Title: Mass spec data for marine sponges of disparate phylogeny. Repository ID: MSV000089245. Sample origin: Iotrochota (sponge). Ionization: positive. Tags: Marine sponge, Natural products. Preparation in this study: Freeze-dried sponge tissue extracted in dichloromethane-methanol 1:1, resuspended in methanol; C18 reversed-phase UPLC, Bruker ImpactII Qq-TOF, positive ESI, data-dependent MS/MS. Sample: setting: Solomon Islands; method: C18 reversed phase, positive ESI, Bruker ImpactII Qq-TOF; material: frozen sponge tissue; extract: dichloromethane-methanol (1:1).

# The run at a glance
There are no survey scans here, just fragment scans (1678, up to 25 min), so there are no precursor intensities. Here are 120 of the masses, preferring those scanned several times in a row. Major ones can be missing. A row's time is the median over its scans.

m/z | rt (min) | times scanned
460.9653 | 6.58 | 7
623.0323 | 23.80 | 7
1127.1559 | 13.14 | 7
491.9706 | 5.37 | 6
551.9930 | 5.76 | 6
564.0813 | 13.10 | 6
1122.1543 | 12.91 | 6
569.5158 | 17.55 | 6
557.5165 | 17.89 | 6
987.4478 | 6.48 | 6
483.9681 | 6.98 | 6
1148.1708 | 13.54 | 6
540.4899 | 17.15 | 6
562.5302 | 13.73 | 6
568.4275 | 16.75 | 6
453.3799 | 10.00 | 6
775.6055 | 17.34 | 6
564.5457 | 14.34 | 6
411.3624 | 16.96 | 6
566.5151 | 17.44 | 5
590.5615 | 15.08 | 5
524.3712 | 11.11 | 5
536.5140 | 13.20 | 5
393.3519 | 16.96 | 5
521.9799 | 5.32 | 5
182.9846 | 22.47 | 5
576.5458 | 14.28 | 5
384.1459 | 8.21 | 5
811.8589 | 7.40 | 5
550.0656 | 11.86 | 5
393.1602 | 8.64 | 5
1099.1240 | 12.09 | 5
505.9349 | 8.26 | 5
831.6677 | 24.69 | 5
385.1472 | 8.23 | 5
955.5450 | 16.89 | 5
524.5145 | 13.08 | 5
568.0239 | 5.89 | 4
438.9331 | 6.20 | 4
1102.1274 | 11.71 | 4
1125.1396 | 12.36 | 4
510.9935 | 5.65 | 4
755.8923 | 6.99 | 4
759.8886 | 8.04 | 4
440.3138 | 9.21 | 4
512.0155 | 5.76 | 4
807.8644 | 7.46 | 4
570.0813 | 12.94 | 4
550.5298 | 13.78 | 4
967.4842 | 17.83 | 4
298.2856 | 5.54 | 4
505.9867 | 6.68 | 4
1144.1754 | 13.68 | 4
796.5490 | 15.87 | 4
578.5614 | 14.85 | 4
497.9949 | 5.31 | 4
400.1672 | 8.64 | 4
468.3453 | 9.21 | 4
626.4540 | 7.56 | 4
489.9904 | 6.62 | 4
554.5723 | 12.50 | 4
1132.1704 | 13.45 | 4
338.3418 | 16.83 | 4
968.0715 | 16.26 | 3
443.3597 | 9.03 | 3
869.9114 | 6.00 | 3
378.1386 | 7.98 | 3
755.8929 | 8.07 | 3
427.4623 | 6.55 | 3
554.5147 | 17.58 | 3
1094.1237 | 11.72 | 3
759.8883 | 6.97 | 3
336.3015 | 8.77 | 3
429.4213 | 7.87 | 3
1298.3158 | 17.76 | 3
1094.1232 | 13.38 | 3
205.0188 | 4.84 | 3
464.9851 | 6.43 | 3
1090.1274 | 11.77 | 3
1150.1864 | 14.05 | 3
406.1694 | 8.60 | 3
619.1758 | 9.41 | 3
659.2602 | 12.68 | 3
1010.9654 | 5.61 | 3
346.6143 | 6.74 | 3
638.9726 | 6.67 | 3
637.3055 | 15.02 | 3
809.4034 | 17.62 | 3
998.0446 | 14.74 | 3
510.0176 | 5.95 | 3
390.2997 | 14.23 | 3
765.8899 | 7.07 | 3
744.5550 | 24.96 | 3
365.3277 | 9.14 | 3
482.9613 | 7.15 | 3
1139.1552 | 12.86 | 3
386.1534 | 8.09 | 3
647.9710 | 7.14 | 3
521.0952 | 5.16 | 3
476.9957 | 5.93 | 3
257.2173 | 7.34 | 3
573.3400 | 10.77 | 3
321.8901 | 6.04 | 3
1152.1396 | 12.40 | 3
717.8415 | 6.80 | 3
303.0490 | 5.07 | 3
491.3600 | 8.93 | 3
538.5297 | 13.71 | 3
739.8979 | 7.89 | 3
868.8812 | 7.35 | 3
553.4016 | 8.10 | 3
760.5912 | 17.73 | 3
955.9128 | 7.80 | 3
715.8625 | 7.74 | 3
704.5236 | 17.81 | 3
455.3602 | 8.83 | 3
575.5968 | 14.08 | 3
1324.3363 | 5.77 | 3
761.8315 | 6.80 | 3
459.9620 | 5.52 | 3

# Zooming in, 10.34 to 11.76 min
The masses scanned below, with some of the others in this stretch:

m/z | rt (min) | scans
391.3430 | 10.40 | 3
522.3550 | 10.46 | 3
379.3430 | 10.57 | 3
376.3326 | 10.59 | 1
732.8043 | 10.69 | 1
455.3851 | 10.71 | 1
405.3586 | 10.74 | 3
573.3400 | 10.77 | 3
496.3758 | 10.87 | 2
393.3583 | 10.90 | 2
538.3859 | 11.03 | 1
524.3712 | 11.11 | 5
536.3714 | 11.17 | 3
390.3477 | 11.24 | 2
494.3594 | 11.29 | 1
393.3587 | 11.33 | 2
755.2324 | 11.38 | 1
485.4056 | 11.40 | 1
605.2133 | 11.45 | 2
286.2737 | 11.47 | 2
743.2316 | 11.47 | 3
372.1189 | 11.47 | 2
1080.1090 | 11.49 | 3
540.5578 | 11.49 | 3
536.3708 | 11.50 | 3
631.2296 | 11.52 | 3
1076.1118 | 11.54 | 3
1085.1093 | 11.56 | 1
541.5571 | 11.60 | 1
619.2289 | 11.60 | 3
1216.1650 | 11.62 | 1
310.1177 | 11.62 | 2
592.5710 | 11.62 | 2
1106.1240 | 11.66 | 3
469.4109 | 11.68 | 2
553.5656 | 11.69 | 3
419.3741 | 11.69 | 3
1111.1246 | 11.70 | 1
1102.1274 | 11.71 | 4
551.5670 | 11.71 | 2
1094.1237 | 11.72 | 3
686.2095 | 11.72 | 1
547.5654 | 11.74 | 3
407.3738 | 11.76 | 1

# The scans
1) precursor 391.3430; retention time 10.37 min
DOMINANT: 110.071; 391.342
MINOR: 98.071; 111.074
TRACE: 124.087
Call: Ion C23H43N4O+, likely [M+H]+ of C23H42N4O; structure open. (p = 0.93).
Possible structures for C23H42N4O [M+H]+ (probability):
- CCCCCCCCC=CCCCCCCCC(=O)NCCc1cnc(N)[nH]1 (in silico), p=0.18
- something else, p=0.82
Fragment ions:
- m/z 98.071 C4H8N3+
- m/z 110.071 C5H8N3+
- m/z 124.087 C6H10N3+
- m/z 391.342 precursor

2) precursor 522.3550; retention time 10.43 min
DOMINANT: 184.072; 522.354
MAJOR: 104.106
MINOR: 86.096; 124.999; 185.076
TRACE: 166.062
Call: Level 3: LPC 18:1 | C26H52NO7P | [M+H]+.
Fragment ions:
- m/z 86.096 C5H12N+
- m/z 104.106 C5H14NO+
- m/z 124.999 C2H6O4P+
- m/z 166.062 C5H13NO3P+
- m/z 184.072 C5H15NO4P+
- m/z 522.354 precursor

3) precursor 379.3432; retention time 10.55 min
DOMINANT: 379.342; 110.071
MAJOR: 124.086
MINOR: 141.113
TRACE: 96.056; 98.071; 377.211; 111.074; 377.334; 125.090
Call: Ion C22H43N4O+, likely [M+H]+ of C22H42N4O; structure open. A better scan would help confirm this. (p = 0.89).
Possible structures for C22H42N4O [M+H]+ (probability):
- CCCCCCCCCCCCCCCC(=O)NCCCc1cnc(N)[nH]1 (in silico), p=0.18
- something else, p=0.82
Fragment ions:
- m/z 96.056 C4H6N3+
- m/z 98.071 C4H8N3+
- m/z 110.071 C5H8N3+
- m/z 124.086 C6H10N3+
- m/z 141.113 C6H13N4+
- m/z 379.342 precursor

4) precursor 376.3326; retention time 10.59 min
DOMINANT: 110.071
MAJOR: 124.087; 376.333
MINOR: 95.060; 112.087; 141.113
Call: A weak lead: FA 18:1 amide of histamine, C23H41N3O, [M+H]+. A better scan would help confirm this. (p = 0.55).
Fragment ions:
- m/z 95.060 C5H7N2+
- m/z 110.071 C5H8N3+
- m/z 112.087 C5H10N3+
- m/z 124.087 C6H10N3+
- m/z 376.333 precursor

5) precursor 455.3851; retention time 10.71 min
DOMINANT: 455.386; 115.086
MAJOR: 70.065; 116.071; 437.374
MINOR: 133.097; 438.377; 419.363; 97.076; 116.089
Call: Ion C26H51N2O4+, likely [M+H]+ of C26H50N2O4; structure open. (p = 0.91).
Fragment ions:
- m/z 70.065 C4H8N+
- m/z 97.076 C5H9N2+
- m/z 115.086 C5H11N2O+
- m/z 116.071 C5H10NO2+
- m/z 133.097 C5H13N2O2+
- m/z 419.363 C26H47N2O2+
- m/z 437.374 C26H49N2O3+
- m/z 455.386 precursor

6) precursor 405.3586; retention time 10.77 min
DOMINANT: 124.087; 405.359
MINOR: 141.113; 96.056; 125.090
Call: Ion C24H45N4O+, likely [M+H]+ of C24H44N4O; structure open. (p = 0.98).
Possible structures for C24H44N4O [M+H]+ (probability):
- CCCCCCCCC=CCCCCCCCC(=O)NCCCc1cnc(N)[nH]1 (in silico), p=0.20
- something else, p=0.80
Fragment ions:
- m/z 96.056 C4H6N3+
- m/z 124.087 C6H10N3+
- m/z 141.113 C6H13N4+
- m/z 405.359 precursor

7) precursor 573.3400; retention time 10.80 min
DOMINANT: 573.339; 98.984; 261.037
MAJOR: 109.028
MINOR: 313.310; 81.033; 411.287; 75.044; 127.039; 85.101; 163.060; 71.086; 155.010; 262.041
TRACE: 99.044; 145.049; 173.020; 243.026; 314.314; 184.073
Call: A weak lead: LPI O-17:0, C26H53O11P, [M+H]+. (p = 0.71).
Fragment ions:
- m/z 71.086 C5H11+
- m/z 75.044 C3H7O2+
- m/z 81.033 C5H5O+
- m/z 85.101 C6H13+
- m/z 98.984 H4O4P+
- m/z 99.044 C5H7O2+
- m/z 109.028 C6H5O2+
- m/z 127.039 C6H7O3+
- m/z 145.049 C6H9O4+
- m/z 155.010 C3H8O5P+
- m/z 163.060 C6H11O5+
- m/z 173.020 C3H10O6P+
- m/z 243.026 C6H12O8P+
- m/z 261.037 C6H14O9P+
- m/z 313.310 C20H41O2+
- m/z 411.287 C20H44O6P+
- m/z 573.339 precursor

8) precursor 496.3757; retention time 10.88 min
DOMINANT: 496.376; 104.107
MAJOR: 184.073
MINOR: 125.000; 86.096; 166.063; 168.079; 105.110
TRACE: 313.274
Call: Probably LPC O-17:0, C25H54NO6P, as [M+H]+. (p = 0.78).
Fragment ions:
- m/z 86.096 C5H12N+
- m/z 104.107 C5H14NO+
- m/z 125.000 C2H6O4P+
- m/z 166.063 C5H13NO3P+
- m/z 168.079 C5H15NO3P+
- m/z 184.073 C5H15NO4P+
- m/z 313.274 C19H37O3+
- m/z 496.376 precursor

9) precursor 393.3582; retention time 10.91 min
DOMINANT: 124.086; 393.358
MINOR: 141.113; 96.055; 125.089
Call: Ion C23H45N4O+, likely [M+H]+ of C23H44N4O; structure open. (p = 0.98).
Possible structures for C23H44N4O [M+H]+ (probability):
- CCCCCCCCCCCCCCCCC(=O)NCCCc1cnc(N)[nH]1 (in silico), p=0.22
- something else, p=0.78
Fragment ions:
- m/z 96.055 C4H6N3+
- m/z 124.086 C6H10N3+
- m/z 141.113 C6H13N4+
- m/z 393.358 precursor

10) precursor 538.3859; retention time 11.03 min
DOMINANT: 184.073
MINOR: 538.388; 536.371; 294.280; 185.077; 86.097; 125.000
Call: Probably LPC 19:0, C27H56NO7P, as [M+H]+. (p = 0.81).
Fragment ions:
- m/z 86.097 C5H12N+
- m/z 125.000 C2H6O4P+
- m/z 184.073 C5H15NO4P+
- m/z 294.280 C19H36NO+
- m/z 538.388 precursor

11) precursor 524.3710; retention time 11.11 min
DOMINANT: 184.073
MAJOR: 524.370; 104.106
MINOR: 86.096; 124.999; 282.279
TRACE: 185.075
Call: [M+H]+ of LPC 18:0, C26H54NO7P (rule-based lipid annotation).
Fragment ions:
- m/z 86.096 C5H12N+
- m/z 104.106 C5H14NO+
- m/z 124.999 C2H6O4P+
- m/z 184.073 C5H15NO4P+
- m/z 282.279 C18H36NO+
- m/z 524.370 precursor

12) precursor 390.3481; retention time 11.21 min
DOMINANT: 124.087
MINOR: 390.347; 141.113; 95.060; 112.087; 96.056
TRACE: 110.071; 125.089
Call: [M+H]+ of C24H43N3O; probably histamine-C19:1, CCCCCCCCC=CCCCCCCCCC(=O)NCCc1ncc[nH]1 or a near isomer. (p = 0.72).
Possible structures (probability):
- histamine-C19:1, CCCCCCCCC=CCCCCCCCCC(=O)NCCc1ncc[nH]1 as [M+H]+, p=0.39
- 3-(1H-imidazol-5-yl)-2-(octadecylamino)propanoic acid, CCCCCCCCCCCCCCCCCCNC(Cc1cnc[nH]1)C(=O)O as [M+H-H2O]+, p=0.03
- something else, p=0.58
Fragment ions:
- m/z 95.060 C5H7N2+
- m/z 96.056 C4H6N3+
- m/z 110.071 C5H8N3+
- m/z 112.087 C5H10N3+
- m/z 124.087 C6H10N3+
- m/z 390.347 precursor

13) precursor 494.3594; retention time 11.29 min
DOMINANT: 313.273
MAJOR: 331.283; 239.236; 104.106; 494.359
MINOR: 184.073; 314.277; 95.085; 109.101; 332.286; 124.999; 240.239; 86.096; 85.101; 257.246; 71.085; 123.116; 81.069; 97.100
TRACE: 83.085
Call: Probably LPC O-17:1, C25H52NO6P, as [M+H]+. A better scan would help confirm this. (p = 0.81).
Fragment ions:
- m/z 71.085 C5H11+
- m/z 81.069 C6H9+
- m/z 83.085 C6H11+
- m/z 85.101 C6H13+
- m/z 86.096 C5H12N+
- m/z 95.085 C7H11+
- m/z 97.100 C7H13+
- m/z 104.106 C5H14NO+
- m/z 109.101 C8H13+
- m/z 123.116 C9H15+
- m/z 124.999 C2H6O4P+
- m/z 184.073 C5H15NO4P+
- m/z 239.236 C16H31O+
- m/z 257.246 C16H33O2+
- m/z 313.273 C19H37O3+
- m/z 494.359 precursor

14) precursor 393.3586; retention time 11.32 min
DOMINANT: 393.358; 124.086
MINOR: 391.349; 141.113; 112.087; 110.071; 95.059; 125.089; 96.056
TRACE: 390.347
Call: Ion C23H45N4O+, likely [M+H]+ of C23H44N4O; structure open. (p = 0.96).
Possible structures for C23H44N4O [M+H]+ (probability):
- CCCCCCCCCCCCCCCCC(=O)NCCCc1cnc(N)[nH]1 (in silico), p=0.22
- something else, p=0.78
Fragment ions:
- m/z 95.059 C5H7N2+
- m/z 96.056 C4H6N3+
- m/z 110.071 C5H8N3+
- m/z 112.087 C5H10N3+
- m/z 124.086 C6H10N3+
- m/z 141.113 C6H13N4+
- m/z 393.358 precursor

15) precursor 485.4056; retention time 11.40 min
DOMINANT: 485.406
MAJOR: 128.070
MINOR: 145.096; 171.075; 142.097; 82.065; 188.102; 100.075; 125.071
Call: Tentative formulas, best first: C26H53N4O4+ 0.24. By mass alone: 171.075 C7H11N2O3+, 145.096 C6H13N2O2+, 82.065 C5H8N+.

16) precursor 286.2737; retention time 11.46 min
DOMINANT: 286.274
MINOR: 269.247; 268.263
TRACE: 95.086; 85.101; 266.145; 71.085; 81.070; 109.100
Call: [M+H]+ of C17H35NO2; probably Pentadecanoyl Ethanolamide, CCCCCCCCCCCCCCC(=O)NCCO or a near isomer. (p = 0.82). Likely class: Organonitrogen compounds.
Possible structures for C17H35NO2 [M+H]+ (probability):
- Pentadecanoyl Ethanolamide, CCCCCCCCCCCCCCC(=O)NCCO, p=0.12
- something else, p=0.88
Fragment ions:
- m/z 71.085 C5H11+
- m/z 81.070 C6H9+
- m/z 85.101 C6H13+
- m/z 95.086 C7H11+
- m/z 109.100 C8H13+
- m/z 268.263 C17H34NO+
- m/z 269.247 C17H33O2+
- m/z 286.274 precursor

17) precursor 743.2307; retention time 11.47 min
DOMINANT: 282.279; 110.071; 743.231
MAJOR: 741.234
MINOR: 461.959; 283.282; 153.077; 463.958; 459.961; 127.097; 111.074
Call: By mass alone: 127.097 C5H11N4+, 110.071 C5H8N3+. Often a marker: 110.071 (histidine immonium); isomers are possible.

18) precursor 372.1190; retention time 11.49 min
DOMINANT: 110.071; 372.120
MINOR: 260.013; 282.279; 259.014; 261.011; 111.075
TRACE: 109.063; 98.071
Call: Tentative formulas, best first: C18H18N3O6+ 0.26.

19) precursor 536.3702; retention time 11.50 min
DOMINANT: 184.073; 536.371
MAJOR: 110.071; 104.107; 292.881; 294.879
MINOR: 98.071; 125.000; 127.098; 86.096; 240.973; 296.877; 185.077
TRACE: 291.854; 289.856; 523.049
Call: Level 3: LPC 19:1 | C27H54NO7P | [M+H]+.
Fragment ions:
- m/z 86.096 C5H12N+
- m/z 104.107 C5H14NO+
- m/z 125.000 C2H6O4P+
- m/z 184.073 C5H15NO4P+
- m/z 536.371 precursor

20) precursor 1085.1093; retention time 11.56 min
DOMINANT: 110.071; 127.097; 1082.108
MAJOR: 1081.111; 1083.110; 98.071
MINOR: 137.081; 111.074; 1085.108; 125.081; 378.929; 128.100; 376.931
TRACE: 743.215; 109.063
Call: By mass alone: 127.097 C5H11N4+, 125.081 C5H9N4+, 110.071 C5H8N3+, 98.071 C4H8N3+. Often a marker: 110.071 (histidine immonium); isomers are possible.

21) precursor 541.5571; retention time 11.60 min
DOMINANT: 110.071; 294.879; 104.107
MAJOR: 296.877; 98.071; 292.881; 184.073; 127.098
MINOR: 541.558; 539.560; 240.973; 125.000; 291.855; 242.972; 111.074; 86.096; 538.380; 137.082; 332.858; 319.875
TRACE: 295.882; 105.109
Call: By mass alone: 110.071 C5H8N3+, 104.107 C5H14NO+, 86.096 C5H12N+. Often a marker: 110.071 (histidine immonium), 104.107 (choline); isomers are possible.

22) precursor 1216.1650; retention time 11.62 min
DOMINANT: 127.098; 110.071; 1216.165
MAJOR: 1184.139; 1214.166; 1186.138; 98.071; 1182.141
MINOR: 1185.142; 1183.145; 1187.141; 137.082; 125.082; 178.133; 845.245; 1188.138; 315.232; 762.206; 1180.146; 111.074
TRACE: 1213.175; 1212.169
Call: Losses from the precursor: CH4O to 1184.139. By mass alone: 125.082 C5H9N4+, 98.071 C4H8N3+.

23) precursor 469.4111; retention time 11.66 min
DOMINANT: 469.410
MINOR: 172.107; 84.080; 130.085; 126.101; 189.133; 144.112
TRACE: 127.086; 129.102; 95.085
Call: Tentative formulas, best first: C26H53N4O3+ 0.09. By mass alone: 172.107 C7H14N3O2+, 95.085 C7H11+, 84.080 C5H10N+. Often a marker: 84.080 (lysine or pipecolate immonium); isomers are possible.

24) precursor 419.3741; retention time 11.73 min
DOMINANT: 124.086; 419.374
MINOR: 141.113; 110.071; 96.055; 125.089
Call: Tentative formulas, best first: C25H47N4O+ 0.47. By mass alone: 141.113 C6H13N4+, 124.086 C6H10N3+, 110.071 C5H8N3+, 96.055 C4H6N3+.

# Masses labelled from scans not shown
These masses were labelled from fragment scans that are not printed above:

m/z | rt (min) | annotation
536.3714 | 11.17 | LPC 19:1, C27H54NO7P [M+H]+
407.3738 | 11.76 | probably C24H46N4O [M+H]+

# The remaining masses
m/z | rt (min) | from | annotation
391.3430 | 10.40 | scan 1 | probably C23H42N4O [M+H]+
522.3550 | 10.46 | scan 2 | LPC 18:1, C26H52NO7P [M+H]+
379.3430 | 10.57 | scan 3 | probably C22H42N4O [M+H]+
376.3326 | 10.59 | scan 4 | tentatively FA 18:1 amide of histamine, C23H41N3O [M+H]+
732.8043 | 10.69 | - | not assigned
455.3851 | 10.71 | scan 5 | probably C26H50N2O4 [M+H]+
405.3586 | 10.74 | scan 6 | probably C24H44N4O [M+H]+
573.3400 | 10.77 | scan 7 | tentatively LPI O-17:0, C26H53O11P [M+H]+
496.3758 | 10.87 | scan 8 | likely LPC O-17:0, C25H54NO6P [M+H]+
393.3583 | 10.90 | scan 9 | probably C23H44N4O [M+H]+
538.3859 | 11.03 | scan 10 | likely LPC 19:0, C27H56NO7P [M+H]+
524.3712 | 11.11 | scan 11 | LPC 18:0, C26H54NO7P [M+H]+
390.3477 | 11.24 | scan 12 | likely histamine-C19:1 or an isomer, C24H43N3O [M+H]+
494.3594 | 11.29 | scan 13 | likely LPC O-17:1, C25H52NO6P [M+H]+
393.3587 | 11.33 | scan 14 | probably C23H44N4O [M+H]+
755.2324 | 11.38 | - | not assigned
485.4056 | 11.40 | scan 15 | not assigned
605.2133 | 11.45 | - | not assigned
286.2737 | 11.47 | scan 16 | likely Pentadecanoyl Ethanolamide or an isomer, C17H35NO2 [M+H]+
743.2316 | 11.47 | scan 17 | not assigned
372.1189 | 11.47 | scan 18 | not assigned
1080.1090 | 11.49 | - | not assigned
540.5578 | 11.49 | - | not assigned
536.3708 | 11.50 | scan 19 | LPC 19:1, C27H54NO7P [M+H]+
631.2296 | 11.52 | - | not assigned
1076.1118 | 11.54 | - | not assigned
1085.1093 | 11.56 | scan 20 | not assigned
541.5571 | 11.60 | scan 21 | not assigned
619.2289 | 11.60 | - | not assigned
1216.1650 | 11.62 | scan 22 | not assigned
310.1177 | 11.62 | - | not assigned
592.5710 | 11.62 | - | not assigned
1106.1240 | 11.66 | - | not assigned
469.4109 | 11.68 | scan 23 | not assigned
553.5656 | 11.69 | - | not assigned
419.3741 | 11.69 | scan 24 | not assigned
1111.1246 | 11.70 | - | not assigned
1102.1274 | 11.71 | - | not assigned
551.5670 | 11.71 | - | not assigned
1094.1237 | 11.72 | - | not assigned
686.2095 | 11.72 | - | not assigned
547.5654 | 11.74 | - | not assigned